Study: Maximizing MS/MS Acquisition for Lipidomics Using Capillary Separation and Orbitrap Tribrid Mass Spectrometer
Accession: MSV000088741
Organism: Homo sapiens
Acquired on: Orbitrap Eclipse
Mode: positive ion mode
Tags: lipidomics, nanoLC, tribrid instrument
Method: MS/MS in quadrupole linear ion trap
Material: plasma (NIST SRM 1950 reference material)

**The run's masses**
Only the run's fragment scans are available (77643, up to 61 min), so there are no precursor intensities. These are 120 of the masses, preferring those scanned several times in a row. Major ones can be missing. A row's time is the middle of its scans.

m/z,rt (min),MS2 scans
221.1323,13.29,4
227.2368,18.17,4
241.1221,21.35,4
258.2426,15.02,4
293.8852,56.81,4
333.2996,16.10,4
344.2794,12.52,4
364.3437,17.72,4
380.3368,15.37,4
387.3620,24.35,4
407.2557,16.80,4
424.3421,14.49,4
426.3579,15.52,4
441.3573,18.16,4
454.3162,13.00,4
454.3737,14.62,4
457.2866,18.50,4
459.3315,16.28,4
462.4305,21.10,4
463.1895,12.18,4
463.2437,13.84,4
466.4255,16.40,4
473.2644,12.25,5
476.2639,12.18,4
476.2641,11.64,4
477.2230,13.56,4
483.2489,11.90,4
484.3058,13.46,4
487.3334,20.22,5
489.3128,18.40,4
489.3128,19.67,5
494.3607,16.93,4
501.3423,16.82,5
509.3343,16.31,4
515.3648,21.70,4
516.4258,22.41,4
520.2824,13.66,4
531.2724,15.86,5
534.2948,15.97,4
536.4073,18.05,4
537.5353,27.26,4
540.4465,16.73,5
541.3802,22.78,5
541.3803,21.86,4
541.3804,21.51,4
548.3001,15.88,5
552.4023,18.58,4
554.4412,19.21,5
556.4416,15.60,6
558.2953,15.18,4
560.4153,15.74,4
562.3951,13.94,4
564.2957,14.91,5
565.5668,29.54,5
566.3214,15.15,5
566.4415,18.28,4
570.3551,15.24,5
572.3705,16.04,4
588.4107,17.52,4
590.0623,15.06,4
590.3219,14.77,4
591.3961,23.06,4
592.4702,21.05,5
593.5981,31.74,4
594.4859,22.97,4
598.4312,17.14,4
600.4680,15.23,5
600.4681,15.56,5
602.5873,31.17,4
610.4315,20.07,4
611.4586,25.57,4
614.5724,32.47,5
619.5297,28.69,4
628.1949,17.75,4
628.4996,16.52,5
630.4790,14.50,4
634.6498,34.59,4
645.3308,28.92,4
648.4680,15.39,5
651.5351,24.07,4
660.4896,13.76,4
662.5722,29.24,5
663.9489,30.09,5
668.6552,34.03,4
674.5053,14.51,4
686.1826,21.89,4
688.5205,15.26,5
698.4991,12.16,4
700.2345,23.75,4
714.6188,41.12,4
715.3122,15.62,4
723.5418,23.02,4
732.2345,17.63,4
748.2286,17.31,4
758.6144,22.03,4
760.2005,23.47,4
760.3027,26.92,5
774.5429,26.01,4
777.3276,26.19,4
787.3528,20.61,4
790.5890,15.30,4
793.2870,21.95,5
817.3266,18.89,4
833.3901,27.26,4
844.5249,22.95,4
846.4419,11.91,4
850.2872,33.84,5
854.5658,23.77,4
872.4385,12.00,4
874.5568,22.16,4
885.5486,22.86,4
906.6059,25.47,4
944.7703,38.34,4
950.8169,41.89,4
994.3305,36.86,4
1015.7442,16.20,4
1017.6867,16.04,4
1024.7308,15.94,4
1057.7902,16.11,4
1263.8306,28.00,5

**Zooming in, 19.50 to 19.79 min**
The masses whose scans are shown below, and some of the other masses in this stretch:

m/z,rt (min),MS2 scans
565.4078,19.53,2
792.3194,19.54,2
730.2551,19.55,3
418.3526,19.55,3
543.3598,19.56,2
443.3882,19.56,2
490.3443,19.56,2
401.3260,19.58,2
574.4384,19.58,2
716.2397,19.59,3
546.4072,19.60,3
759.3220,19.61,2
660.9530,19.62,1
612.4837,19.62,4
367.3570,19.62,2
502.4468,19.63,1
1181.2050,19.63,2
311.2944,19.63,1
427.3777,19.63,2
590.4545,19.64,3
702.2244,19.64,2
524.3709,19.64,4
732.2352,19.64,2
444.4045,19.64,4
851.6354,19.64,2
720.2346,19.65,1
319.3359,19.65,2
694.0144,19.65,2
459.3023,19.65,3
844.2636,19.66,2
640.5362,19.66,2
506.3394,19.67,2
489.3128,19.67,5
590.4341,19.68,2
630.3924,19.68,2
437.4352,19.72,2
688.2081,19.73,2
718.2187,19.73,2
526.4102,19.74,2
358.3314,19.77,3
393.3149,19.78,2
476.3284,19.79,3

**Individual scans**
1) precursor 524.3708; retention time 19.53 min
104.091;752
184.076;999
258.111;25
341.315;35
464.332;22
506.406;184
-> Composition C26H55NO7P+; not identified further. Class: Glycerophospholipids.
Fragment ions: m/z 184.076 C12H10NO+

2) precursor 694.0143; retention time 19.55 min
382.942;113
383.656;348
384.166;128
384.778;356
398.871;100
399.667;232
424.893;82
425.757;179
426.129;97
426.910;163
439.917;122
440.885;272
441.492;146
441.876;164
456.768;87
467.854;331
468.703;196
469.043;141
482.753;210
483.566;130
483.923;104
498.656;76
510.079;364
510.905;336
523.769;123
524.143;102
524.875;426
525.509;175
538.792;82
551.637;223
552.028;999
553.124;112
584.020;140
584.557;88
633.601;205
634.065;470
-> Likely inorganic or metal-containing ion.

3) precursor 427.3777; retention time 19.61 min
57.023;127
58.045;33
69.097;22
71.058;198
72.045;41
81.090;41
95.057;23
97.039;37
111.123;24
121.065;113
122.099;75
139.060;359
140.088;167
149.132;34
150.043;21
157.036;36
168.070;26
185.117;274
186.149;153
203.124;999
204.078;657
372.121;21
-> Composition C26H51O4+; not identified further. A better scan would help confirm this. Some main peaks are unassigned, so the spectrum may be mixed.

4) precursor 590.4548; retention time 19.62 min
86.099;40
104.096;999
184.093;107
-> Best ion formula, uncertain: C32H65NO6P+. A better scan would help confirm this. Some main peaks are unassigned, so the spectrum may be mixed.

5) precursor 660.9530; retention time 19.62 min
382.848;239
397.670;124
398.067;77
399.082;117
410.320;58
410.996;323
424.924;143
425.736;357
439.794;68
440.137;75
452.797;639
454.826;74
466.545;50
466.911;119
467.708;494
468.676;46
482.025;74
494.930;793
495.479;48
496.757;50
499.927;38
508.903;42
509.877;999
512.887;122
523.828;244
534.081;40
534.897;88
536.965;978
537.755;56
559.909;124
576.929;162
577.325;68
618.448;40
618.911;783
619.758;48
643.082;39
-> Likely inorganic or metal-containing ion.

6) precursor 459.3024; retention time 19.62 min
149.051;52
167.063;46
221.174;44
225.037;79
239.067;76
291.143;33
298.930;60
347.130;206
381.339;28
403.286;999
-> Best ion formula, uncertain: C28H44O3P+. A better scan would help confirm this. Some main peaks are unassigned, so the spectrum may be mixed.

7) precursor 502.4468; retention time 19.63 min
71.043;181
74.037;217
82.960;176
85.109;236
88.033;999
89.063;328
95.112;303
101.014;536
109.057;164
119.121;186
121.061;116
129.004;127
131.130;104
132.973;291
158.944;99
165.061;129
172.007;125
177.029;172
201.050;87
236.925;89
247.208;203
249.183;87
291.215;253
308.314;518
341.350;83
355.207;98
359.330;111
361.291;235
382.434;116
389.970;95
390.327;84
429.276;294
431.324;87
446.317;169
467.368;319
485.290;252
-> Best ion formula, uncertain: C29H60NO5+. Some main peaks are unassigned, so the spectrum may be mixed.

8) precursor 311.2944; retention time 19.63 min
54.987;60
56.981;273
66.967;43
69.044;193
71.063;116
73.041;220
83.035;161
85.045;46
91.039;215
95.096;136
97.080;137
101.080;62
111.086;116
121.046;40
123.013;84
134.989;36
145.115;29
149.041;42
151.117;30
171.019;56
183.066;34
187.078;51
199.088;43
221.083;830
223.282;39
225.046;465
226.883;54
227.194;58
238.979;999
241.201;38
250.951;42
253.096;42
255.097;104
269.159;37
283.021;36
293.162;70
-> Best ion formula, uncertain: C20H39O2+. Some main peaks are unassigned, so the spectrum may be mixed.

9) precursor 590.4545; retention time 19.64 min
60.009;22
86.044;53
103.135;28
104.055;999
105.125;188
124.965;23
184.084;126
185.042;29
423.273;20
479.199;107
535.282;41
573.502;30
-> Best ion formula, uncertain: C32H65NO6P+. A better scan would help confirm this. Some main peaks are unassigned, so the spectrum may be mixed.

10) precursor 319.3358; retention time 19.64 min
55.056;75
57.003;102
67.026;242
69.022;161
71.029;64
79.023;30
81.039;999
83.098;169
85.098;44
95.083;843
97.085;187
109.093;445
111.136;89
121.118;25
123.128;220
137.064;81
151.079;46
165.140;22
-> Composition C23H43+; not identified further. A better scan would help confirm this. Some main peaks are unassigned, so the spectrum may be mixed.

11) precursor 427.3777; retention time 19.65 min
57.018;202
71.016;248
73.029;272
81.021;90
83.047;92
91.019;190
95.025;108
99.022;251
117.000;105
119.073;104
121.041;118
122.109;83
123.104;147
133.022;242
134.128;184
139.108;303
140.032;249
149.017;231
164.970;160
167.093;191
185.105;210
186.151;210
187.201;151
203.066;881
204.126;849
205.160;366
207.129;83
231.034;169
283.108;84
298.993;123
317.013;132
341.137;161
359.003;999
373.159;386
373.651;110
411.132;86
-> Composition C26H51O4+; not identified further. A better scan would help confirm this. Some main peaks are unassigned, so the spectrum may be mixed.

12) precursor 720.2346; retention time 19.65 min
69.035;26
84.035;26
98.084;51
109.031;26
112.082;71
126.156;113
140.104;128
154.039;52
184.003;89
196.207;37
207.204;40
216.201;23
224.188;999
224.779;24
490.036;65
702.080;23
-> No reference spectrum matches. Candidate ion formulas, none certain: C38H39N3NaO8S+ 0.08.

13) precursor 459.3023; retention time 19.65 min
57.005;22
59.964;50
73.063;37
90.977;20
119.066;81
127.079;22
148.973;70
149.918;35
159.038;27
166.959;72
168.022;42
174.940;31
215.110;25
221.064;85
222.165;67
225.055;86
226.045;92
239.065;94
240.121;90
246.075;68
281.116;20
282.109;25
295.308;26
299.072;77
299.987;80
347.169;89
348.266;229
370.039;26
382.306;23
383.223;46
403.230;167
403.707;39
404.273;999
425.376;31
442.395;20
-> Best ion formula, uncertain: C28H44O3P+. A better scan would help confirm this.

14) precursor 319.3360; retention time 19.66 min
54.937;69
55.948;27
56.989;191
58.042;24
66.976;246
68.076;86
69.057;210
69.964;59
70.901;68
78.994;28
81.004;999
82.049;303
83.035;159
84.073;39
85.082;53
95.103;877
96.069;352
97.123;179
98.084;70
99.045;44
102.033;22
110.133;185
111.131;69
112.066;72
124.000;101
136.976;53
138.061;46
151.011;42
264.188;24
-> Composition C23H43+; not identified further. A better scan would help confirm this. Some main peaks are unassigned, so the spectrum may be mixed.

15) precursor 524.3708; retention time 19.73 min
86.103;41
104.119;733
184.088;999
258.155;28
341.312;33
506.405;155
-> Composition C26H55NO7P+; not identified further.

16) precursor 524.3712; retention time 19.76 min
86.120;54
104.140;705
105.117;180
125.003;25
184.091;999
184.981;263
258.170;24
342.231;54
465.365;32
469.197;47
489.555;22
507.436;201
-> Composition C26H55NO7P+; not identified further. A better scan would help confirm this. Some main peaks are unassigned, so the spectrum may be mixed.

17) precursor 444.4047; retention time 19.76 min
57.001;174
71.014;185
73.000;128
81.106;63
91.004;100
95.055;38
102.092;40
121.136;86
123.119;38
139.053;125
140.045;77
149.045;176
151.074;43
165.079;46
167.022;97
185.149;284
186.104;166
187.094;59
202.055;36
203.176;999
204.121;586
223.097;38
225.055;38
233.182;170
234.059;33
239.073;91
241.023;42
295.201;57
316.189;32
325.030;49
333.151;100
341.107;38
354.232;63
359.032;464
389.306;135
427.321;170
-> Composition C26H54NO4+; not identified further. A better scan would help confirm this. Some main peaks are unassigned, so the spectrum may be mixed.

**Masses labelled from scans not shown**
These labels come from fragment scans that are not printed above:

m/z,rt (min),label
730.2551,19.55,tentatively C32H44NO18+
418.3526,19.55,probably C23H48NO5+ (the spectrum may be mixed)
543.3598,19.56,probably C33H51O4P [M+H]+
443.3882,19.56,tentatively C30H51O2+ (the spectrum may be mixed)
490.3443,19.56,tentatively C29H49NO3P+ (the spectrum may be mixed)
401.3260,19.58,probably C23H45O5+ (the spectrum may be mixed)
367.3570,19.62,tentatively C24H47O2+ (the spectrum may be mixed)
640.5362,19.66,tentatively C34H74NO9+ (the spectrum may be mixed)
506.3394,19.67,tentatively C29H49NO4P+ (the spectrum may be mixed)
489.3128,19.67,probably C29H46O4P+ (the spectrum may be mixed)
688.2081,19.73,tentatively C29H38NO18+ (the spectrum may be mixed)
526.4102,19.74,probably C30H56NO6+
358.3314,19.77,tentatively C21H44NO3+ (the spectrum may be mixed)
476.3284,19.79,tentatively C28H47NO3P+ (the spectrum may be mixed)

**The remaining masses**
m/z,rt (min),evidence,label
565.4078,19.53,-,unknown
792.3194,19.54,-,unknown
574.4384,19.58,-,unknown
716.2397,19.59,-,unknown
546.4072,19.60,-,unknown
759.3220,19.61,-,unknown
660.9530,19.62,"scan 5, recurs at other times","probably an inorganic or metal-containing ion (perhaps background, or a peak's tail)"
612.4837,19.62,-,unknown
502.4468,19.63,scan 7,tentatively C29H60NO5+ (the spectrum may be mixed)
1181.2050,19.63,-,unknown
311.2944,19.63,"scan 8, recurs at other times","tentatively C20H39O2+ (the spectrum may be mixed) (perhaps background, or a peak's tail)"
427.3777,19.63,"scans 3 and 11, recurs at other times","probably C26H51O4+ (the spectrum may be mixed) (perhaps background, or a peak's tail)"
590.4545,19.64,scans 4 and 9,tentatively C32H65NO6P+ (the spectrum may be mixed)
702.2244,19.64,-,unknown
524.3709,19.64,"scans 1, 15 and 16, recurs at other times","C26H55NO7P+ (perhaps background, or a peak's tail)"
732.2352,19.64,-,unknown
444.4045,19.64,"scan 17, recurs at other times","probably C26H54NO4+ (the spectrum may be mixed) (perhaps background, or a peak's tail)"
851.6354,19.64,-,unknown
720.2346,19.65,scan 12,unknown
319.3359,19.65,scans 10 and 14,probably C23H43+ (the spectrum may be mixed)
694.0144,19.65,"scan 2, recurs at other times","probably an inorganic or metal-containing ion (perhaps background, or a peak's tail)"
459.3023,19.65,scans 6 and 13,tentatively C28H44O3P+ (the spectrum may be mixed)
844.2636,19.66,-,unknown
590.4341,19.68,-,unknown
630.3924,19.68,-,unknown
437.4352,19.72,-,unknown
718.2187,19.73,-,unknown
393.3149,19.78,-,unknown